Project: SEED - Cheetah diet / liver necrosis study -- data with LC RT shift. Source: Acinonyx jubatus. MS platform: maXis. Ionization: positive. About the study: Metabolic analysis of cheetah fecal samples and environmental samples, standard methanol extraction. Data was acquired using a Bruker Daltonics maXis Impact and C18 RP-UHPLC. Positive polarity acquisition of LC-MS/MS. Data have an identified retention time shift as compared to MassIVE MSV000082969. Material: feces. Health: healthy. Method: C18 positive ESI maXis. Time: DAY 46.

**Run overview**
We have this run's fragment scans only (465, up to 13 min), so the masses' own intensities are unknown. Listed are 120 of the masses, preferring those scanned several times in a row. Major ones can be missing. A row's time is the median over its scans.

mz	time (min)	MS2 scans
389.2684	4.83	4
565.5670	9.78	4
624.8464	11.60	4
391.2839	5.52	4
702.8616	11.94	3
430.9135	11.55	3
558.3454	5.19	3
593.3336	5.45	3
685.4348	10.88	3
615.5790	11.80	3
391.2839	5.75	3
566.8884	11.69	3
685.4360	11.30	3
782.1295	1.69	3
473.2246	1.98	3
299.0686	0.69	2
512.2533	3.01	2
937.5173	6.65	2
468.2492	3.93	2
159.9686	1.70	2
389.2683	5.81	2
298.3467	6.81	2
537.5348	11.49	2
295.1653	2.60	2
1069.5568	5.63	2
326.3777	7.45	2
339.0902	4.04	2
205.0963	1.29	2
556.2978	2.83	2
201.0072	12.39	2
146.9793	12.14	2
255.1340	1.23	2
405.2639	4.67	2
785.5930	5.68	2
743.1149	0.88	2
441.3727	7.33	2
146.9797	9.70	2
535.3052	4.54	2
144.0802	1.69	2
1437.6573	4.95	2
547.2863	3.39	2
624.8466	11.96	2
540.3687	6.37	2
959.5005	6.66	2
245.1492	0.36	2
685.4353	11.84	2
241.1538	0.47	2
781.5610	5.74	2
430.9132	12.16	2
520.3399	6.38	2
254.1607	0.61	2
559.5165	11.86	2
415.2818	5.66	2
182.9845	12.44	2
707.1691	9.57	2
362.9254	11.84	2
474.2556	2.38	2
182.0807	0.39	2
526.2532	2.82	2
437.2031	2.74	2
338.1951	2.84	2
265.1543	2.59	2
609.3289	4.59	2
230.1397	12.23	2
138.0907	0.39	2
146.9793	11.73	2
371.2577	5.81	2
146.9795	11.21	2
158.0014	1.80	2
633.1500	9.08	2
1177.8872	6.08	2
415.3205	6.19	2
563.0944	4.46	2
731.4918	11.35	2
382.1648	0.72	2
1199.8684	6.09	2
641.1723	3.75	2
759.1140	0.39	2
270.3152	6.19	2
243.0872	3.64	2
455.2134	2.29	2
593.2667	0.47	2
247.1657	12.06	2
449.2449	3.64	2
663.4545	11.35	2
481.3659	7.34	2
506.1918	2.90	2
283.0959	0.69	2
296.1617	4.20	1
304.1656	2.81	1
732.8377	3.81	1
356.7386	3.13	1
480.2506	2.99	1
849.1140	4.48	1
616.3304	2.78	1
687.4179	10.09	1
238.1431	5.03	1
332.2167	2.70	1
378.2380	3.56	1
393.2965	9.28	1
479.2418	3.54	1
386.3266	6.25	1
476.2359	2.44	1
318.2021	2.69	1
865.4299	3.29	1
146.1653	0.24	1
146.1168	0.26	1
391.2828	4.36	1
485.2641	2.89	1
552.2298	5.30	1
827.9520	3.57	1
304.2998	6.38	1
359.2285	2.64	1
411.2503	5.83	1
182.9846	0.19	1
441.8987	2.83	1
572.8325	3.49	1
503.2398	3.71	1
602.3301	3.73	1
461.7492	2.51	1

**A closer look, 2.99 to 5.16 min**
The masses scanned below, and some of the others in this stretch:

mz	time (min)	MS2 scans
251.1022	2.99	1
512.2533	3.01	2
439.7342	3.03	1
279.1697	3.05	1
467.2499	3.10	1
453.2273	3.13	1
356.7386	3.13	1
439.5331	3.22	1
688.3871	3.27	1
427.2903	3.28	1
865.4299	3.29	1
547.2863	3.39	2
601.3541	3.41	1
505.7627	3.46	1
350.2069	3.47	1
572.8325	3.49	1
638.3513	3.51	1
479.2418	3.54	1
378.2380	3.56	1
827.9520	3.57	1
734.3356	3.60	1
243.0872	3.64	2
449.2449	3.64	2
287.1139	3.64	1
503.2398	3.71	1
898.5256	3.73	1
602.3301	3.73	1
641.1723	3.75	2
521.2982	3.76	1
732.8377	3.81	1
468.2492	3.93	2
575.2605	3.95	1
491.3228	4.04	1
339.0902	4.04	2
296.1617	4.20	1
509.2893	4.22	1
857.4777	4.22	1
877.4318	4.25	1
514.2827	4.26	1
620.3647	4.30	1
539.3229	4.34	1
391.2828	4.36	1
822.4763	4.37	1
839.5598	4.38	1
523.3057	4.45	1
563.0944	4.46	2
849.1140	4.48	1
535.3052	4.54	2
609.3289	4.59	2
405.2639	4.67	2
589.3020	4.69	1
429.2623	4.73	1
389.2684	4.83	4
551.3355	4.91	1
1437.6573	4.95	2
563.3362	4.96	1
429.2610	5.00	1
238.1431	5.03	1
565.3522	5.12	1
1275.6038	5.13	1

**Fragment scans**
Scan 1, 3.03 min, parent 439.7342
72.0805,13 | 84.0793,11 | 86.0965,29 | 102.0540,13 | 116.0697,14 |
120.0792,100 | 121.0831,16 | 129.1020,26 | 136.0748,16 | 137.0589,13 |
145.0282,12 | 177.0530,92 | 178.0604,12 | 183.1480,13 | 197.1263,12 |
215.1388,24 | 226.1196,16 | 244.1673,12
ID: Fragments with one fitting formula: 129.1020 C6H13N2O+, 116.0697 C5H10NO2+, 102.0540 C4H8NO2+, 86.0965 C5H12N+, 72.0805 C4H10N+. Commonly read as 86.0965 (leucine or isoleucine immonium), though other structures fit. No formula scored well. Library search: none.

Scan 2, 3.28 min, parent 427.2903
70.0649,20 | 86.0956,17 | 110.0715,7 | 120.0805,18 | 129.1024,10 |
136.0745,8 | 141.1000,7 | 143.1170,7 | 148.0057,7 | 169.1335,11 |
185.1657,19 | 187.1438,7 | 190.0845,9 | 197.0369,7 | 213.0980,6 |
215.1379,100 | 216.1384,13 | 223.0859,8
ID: Fragments with one fitting formula: 169.1335 C9H17N2O+, 129.1024 C6H13N2O+, 120.0805 C8H10N+, 86.0956 C5H12N+, 70.0649 C4H8N+. Commonly read as 120.0805 (phenylalanine immonium), 86.0956 (leucine or isoleucine immonium), 70.0649 (proline immonium), though other structures fit. Tentative formulas, best first: C21H39N4O5+, score 0.15. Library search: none.

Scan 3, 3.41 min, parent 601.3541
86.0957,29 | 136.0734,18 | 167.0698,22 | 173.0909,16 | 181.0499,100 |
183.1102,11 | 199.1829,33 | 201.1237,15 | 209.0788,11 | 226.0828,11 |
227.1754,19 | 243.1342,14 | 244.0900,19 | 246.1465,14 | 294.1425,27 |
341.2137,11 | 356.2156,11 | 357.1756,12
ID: Likely formula C27H48N6O9 ([M+H]+, ion C27H49N6O9+). A better scan would help confirm this.
Peak assignments: m/z 357.1756 C15H25N4O6+; m/z 341.2137 C11H29N6O6+; m/z 294.1425 C12H18N6O3+•; m/z 246.1465 C13H18N4O+•; m/z 243.1342 C12H15N6+; m/z 227.1754 C12H23N2O2+; m/z 226.0828 C11H14O5+•; m/z 209.0788 C9H11N3O3+•; m/z 183.1102 C7H13N5O+•; m/z 173.0909 C7H13N2O3+; m/z 167.0698 C9H11O3+; m/z 86.0957 C5H12N+

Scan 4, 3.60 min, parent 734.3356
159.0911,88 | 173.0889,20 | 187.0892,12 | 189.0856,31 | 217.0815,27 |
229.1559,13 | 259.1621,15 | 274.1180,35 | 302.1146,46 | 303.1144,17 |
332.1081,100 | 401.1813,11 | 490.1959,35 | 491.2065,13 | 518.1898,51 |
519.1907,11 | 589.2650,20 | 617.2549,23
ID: Likely formula C33H47N7O12 ([M+H]+, ion C33H48N7O12+). Class: Polypeptides.
Peak assignments: m/z 589.2650 C32H37N4O7+; m/z 401.1813 C20H25N4O5+; m/z 303.1144 C7H19N4O9+; m/z 302.1146 C16H12N7+; m/z 274.1180 C14H16N3O3+; m/z 229.1559 C14H19N3+•; m/z 217.0815 C8H13N2O5+; m/z 189.0856 C7H13N2O4+; m/z 159.0911 C10H11N2+

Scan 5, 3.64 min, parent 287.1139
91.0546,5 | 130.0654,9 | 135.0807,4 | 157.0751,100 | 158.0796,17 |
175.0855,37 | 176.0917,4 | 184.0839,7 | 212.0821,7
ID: Tentative formulas, best first: C14H15N4O3+, score 0.66. If right, neutral C14H14N4O3, [M+H]+. If C14H15N4O3+: fragments: 175.0855 C10H11N2O+, 157.0751 C10H9N2+, 135.0807 C9H11O+, 130.0654 C9H8N+, 91.0546 C7H7+. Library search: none.

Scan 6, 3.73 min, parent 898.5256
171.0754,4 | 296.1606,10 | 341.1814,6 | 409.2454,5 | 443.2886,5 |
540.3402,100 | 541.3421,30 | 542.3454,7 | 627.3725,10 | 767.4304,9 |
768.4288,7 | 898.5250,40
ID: Ion formula probably C41H72N9O13+.
Peak assignments: m/z 898.5250 C41H72N9O13+ precursor; m/z 768.4288 C39H58N7O9+; m/z 409.2454 C21H29N8O+; m/z 171.0754 C7H11N2O3+

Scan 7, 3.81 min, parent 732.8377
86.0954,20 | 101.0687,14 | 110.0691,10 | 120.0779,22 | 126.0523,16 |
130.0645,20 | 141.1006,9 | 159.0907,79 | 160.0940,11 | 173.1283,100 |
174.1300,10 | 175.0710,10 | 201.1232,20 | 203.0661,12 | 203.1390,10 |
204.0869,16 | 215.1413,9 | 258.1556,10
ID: Fragments with one fitting formula: 173.1283 C8H17N2O2+, 159.0907 C10H11N2+, 130.0645 C9H8N+. Commonly read as 159.0907 (tryptophan immonium), 130.0645 (indole methylene), though other structures fit. No formula scored well. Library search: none.

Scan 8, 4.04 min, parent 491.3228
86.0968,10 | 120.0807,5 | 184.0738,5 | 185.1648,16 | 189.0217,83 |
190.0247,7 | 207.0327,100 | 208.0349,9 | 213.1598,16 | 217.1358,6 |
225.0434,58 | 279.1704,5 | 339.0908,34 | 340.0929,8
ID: Ion formula C26H43N4O5+; adduct and structure open. A better scan would help confirm this.

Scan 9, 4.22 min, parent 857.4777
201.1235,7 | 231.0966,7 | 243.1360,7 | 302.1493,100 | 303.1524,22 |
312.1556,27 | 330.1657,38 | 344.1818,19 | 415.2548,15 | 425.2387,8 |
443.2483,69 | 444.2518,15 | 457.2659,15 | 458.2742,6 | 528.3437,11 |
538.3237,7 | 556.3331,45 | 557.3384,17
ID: Ion formula probably C42H65N8O11+.
Peak assignments: m/z 556.3331 C26H46N5O8+; m/z 312.1556 C15H18N7O+; m/z 302.1493 C16H20N3O3+; m/z 231.0966 C9H15N2O5+; m/z 201.1235 C9H17N2O3+

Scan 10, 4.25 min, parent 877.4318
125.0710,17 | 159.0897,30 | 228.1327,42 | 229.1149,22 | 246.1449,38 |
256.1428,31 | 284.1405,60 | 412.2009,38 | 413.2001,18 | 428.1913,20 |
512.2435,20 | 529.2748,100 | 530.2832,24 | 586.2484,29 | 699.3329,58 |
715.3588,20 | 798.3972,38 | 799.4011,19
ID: Fragments with one fitting formula: 125.0710 C6H9N2O+. No formula scored well. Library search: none.

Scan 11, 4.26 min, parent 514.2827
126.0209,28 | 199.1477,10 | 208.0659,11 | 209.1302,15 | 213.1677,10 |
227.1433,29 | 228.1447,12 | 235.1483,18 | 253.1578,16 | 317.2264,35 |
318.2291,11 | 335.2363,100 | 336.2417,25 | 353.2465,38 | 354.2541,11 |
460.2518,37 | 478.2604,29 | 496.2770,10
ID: [M+H]+ of C26H43NO7S; best candidate, uncertain: 7-oxo-taurodeoxycholate, CC(CCC(=O)NCCS(=O)(=O)O)C1CCC2C3C(=O)CC4CC(O)CCC4(C)C3CC(O)C12C. Class: Steroids and steroid derivatives.
Possible structures for C26H43NO7S [M+H]+ (probability): 7-oxo-taurodeoxycholate, CC(CCC(=O)NCCS(=O)(=O)O)C1CCC2C3C(=O)CC4CC(O)CCC4(C)C3CC(O)C12C, p=0.52; not listed, p=0.48
Peak assignments: m/z 478.2604 C26H40NO5S+ loss of 2 H2O; m/z 460.2518 C26H38NO4S+ loss of 3 H2O; m/z 354.2541 C24H34O2+•; m/z 353.2465 C24H33O2+; m/z 335.2363 C24H31O+; m/z 317.2264 C24H29+; m/z 253.1578 C18H21O+; m/z 235.1483 C18H19+; m/z 199.1477 C15H19+; m/z 126.0209 C2H8NO3S+

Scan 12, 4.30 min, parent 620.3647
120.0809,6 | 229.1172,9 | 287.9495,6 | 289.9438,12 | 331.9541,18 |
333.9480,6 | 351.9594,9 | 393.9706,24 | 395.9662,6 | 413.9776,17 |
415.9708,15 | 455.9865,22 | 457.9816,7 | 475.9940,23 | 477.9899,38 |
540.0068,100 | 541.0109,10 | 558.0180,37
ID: Ion formula C31H50N5O8+; adduct and structure open. A better scan would help confirm this. Much of the strong signal is not assigned to this ion.

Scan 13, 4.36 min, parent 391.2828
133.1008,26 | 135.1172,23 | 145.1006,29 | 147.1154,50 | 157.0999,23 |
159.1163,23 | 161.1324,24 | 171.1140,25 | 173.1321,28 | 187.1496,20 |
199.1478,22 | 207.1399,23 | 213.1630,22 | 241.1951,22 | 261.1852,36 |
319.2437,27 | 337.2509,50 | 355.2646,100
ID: Ion formula C24H39O4+; adduct and structure open. Class: Steroids and steroid derivatives.
Peak assignments: m/z 337.2509 C24H33O+ loss of 3 H2O; m/z 241.1951 C18H25+ loss of C6H14O4; m/z 213.1630 C16H21+ loss of C8H18O4; m/z 199.1478 C15H19+ loss of C9H20O4; m/z 173.1321 C13H17+; m/z 161.1324 C12H17+; m/z 159.1163 C12H15+; m/z 157.0999 C12H13+; m/z 147.1154 C11H15+; m/z 145.1006 C11H13+; m/z 135.1172 C10H15+; m/z 133.1008 C10H13+

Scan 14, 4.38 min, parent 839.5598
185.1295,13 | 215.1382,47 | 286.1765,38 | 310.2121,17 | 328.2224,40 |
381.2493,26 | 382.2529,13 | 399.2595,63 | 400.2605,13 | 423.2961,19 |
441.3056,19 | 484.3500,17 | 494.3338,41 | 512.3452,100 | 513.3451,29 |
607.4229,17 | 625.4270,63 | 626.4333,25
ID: Ion formula probably C48H80NaO10+. A better scan would help confirm this.
Peak assignments: m/z 512.3452 C30H49NaO5+•; m/z 494.3338 C30H47NaO4+•; m/z 484.3500 C29H49NaO4+•; m/z 441.3056 C21H45O9+; m/z 310.2121 C18H30O4+•

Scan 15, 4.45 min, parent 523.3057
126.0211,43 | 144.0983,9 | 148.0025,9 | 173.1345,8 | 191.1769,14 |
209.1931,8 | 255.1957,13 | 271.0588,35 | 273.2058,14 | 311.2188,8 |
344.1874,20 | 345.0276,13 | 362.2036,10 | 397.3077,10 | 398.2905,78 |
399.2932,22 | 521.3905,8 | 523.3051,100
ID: Ion formula probably C24H47N2O8S+. A better scan would help confirm this.

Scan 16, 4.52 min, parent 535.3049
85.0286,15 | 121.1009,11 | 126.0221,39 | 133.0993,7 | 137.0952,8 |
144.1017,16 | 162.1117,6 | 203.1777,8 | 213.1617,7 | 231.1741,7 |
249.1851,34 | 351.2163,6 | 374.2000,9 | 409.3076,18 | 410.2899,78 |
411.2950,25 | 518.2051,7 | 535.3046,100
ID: Likely formula C25H46N2O8S ([M+H]+, ion C25H47N2O8S+).
Possible structures for C25H46N2O8S [M+H]+ (probability): C[N+](C)(C)CC(CC(=O)[O-])OC(=O)CCCCCCCC=CCCCCCC(=O)NCCS(=O)(=O)O (in silico), p=0.18; not listed, p=0.82
Peak assignments: m/z 535.3046 C25H47N2O8S+ precursor; m/z 410.2899 C23H40NO5+ loss of C2H7NO3S; m/z 351.2163 C20H31O5+; m/z 231.1741 C16H23O+; m/z 203.1777 C15H23+; m/z 162.1117 C7H16NO3+; m/z 144.1017 C7H14NO2+; m/z 137.0952 C9H13O+; m/z 126.0221 C2H8NO3S+; m/z 121.1009 C9H13+; m/z 85.0286 C4H5O2+

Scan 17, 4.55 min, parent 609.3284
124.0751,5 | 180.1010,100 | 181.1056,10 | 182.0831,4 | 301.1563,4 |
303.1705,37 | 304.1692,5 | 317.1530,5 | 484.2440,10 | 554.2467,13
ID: Likely formula C33H44N4O7 ([M+H]+, ion C33H45N4O7+). Class: Tetrapyrroles and derivatives.
Peak assignments: m/z 317.1530 C22H21O2+; m/z 304.1692 C21H22NO+; m/z 303.1705 C17H23N2O3+; m/z 180.1010 C10H14NO2+; m/z 124.0751 C7H10NO+

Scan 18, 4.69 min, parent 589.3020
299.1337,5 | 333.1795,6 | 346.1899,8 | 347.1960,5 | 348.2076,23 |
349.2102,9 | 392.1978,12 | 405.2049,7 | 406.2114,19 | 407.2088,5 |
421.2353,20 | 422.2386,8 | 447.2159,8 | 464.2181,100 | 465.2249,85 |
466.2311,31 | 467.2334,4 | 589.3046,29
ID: Likely formula C33H40N4O6 ([M+H]+, ion C33H41N4O6+). Class: Tetrapyrroles and derivatives.
Possible structures for C33H40N4O6 [M+H]+ (probability): CC=C1C(=CC2=NC(=Cc3[nH]c(CC4NC(=O)C(CC)=C4C)c(C)c3CCC(=O)O)C(CCC(=O)O)=C2C)NC(=O)C1C (in silico), p=0.13; not listed, p=0.87
Peak assignments: m/z 589.3046 C33H41N4O6+ precursor; m/z 465.2249 C28H33O6+ loss of C5H8N4; m/z 447.2159 C28H31O5+ loss of C5H10N4O; m/z 421.2353 C27H33O4+ loss of C6H8N4O2; m/z 407.2088 C28H27N2O+ loss of C5H14N2O5; m/z 406.2114 C24H28N3O3+ loss of C9H13NO3; m/z 405.2049 C26H29O4+ loss of C7H12N4O2; m/z 348.2076 C24H28O2+•; m/z 347.1960 C19H27N2O4+; m/z 346.1899 C22H24N3O+; m/z 333.1795 C18H25N2O4+; m/z 299.1337 C12H19N4O5+

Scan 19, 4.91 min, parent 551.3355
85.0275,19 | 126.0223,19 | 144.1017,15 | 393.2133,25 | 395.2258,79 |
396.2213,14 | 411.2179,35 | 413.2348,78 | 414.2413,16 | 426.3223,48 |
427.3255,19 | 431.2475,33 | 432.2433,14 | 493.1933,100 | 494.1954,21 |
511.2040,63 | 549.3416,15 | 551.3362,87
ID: Ion formula probably C26H51N2O8S+.

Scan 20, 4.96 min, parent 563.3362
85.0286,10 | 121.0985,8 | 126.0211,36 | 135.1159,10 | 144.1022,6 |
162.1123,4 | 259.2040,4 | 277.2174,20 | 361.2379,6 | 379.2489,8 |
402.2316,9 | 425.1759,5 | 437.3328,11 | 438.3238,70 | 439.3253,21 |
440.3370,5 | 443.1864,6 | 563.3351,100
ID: Ion formula probably C27H51N2O8S+.
Possible structures for C27H50N2O8S [M+H]+ (probability): C[N+](C)(C)CC(CC(=O)[O-])OC(=O)CCCCCCCC=CCCCCCCCC(=O)NCCS(=O)(=O)O (in silico), p=0.18; not listed, p=0.82
Peak assignments: m/z 563.3351 C27H51N2O8S+ precursor; m/z 440.3370 C25H46NO5+ loss of C2H5NO3S; m/z 438.3238 C22H48NO5S+ loss of C5H3NO3; m/z 379.2489 C19H39O5S+ loss of C8H12N2O3; m/z 259.2040 C18H27O+; m/z 162.1123 C7H16NO3+; m/z 144.1022 C7H14NO2+; m/z 135.1159 C10H15+; m/z 126.0211 C2H8NO3S+; m/z 85.0286 C4H5O2+

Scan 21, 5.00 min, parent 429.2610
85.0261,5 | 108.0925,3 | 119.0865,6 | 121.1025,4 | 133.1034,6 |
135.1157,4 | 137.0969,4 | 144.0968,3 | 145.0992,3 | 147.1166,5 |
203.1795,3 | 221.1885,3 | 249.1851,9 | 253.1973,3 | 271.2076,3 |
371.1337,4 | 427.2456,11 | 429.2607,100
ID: Ion formula probably C24H38NaO5+.

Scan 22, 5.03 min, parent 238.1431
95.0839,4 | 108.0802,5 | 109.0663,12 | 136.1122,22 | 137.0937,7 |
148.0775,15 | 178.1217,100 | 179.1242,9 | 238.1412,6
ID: Likely formula C13H19NO3 ([M+H]+, ion C13H20NO3+).
Peak assignments: m/z 238.1412 C13H20NO3+ precursor; m/z 178.1217 C11H16NO+ loss of C2H4O2; m/z 136.1122 C9H14N+ loss of C4H6O3; m/z 108.0802 C7H10N+ loss of C6H10O3

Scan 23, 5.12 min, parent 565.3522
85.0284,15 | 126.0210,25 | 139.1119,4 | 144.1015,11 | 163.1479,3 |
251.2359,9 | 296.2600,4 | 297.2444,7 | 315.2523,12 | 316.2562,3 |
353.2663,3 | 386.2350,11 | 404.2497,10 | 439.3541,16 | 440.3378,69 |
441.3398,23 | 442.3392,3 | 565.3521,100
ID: Likely formula C27H52N2O8S ([M+H]+, ion C27H53N2O8S+). Class: Fatty Acyls.
Possible structures for C27H52N2O8S [M+H]+ (probability): C[N+](C)(C)CC(CC(=O)[O-])OC(=O)CCCCCCCCCCCCCCCCC(=O)NCCS(=O)(=O)O (in silico), p=0.22; not listed, p=0.78
Peak assignments: m/z 565.3521 C27H53N2O8S+ precursor; m/z 386.2350 C20H36NO4S+ loss of C7H17NO4; m/z 353.2663 C21H37O4+; m/z 315.2523 C18H35O4+; m/z 297.2444 C21H31N+•; m/z 251.2359 C17H31O+; m/z 163.1479 C12H19+; m/z 144.1015 C7H14NO2+; m/z 139.1119 C9H15O+; m/z 126.0210 C2H8NO3S+; m/z 85.0284 C4H5O2+

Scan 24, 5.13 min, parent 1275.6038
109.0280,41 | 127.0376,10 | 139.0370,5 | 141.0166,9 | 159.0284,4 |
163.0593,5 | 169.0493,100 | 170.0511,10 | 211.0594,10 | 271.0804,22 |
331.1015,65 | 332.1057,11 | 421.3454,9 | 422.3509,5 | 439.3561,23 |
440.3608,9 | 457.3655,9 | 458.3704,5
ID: [M+H]+ of C61H94O28; probably Soyasaponin Af, CC(=O)OCC1OC(OC2C(O)COC(OC3C(O)C(C)(C)CC4C5=CCC6C7(C)CCC(OC8OC(C(=O)O)C(O)C(O)C8OC8OC(CO)C(O)C(O)C8O)C(C)(CO)C7CCC6(C)C5(C)CCC43C)C2O)C(OC(C)=O)C(OC(C)=O)C1OC(C)=O or a near isomer. Class: Organooxygen compounds.
Peak assignments: m/z 457.3655 C30H49O3+; m/z 439.3561 C30H47O2+; m/z 421.3454 C30H45O+; m/z 331.1015 C14H19O9+; m/z 271.0804 C12H15O7+; m/z 211.0594 C10H11O5+; m/z 169.0493 C8H9O4+; m/z 163.0593 C6H11O5+; m/z 159.0284 C6H7O5+; m/z 127.0376 C6H7O3+; m/z 109.0280 C6H5O2+

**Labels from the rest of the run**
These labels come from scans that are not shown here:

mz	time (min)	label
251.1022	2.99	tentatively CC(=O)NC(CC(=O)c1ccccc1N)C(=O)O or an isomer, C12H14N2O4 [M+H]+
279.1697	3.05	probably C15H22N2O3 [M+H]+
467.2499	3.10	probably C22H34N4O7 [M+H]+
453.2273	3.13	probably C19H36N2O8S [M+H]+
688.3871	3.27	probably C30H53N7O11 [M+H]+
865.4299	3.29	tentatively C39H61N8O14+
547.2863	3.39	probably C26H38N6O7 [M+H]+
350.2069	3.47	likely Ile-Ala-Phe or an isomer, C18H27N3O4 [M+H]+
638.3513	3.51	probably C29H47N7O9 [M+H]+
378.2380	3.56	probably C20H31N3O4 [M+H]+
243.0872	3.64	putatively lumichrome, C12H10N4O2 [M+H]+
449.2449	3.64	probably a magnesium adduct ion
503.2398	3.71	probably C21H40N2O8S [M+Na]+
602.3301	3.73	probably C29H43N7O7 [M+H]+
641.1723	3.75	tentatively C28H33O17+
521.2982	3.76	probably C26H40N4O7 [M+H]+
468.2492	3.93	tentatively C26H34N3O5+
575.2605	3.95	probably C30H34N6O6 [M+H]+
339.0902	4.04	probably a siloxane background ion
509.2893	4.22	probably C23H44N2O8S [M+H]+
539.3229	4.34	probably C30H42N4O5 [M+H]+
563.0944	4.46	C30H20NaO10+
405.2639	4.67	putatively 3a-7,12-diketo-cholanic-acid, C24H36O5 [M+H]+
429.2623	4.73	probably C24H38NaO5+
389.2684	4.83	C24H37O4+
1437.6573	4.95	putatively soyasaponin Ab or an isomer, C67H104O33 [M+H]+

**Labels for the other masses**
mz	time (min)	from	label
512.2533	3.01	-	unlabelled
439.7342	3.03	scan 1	unlabelled
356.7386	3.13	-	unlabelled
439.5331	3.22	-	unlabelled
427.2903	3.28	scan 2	unlabelled
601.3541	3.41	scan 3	probably C27H48N6O9 [M+H]+
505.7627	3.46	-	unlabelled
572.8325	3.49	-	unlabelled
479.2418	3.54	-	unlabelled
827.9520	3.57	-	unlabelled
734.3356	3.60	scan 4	probably C33H47N7O12 [M+H]+
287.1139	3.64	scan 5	unlabelled
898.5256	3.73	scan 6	tentatively C41H72N9O13+
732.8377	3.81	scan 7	unlabelled
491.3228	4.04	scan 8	probably C26H43N4O5+
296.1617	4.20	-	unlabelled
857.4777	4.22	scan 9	tentatively C42H65N8O11+
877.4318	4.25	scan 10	unlabelled
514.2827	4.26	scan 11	tentatively 7-oxo-taurodeoxycholate, C26H43NO7S [M+H]+
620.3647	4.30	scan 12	probably C31H50N5O8+ (the spectrum may be mixed)
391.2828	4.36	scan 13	C24H39O4+
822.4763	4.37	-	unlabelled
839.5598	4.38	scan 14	tentatively C48H80NaO10+
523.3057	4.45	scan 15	tentatively C24H47N2O8S+
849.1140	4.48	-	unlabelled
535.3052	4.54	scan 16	probably C25H46N2O8S [M+H]+
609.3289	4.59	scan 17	probably C33H44N4O7 [M+H]+
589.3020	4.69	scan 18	probably C33H40N4O6 [M+H]+
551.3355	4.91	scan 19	tentatively C26H51N2O8S+
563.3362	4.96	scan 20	tentatively C27H51N2O8S+
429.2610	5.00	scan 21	tentatively C24H38NaO5+
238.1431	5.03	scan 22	probably C13H19NO3 [M+H]+
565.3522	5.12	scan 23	probably C27H52N2O8S [M+H]+
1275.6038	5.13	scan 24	likely Soyasaponin Af or an isomer, C61H94O28 [M+H]+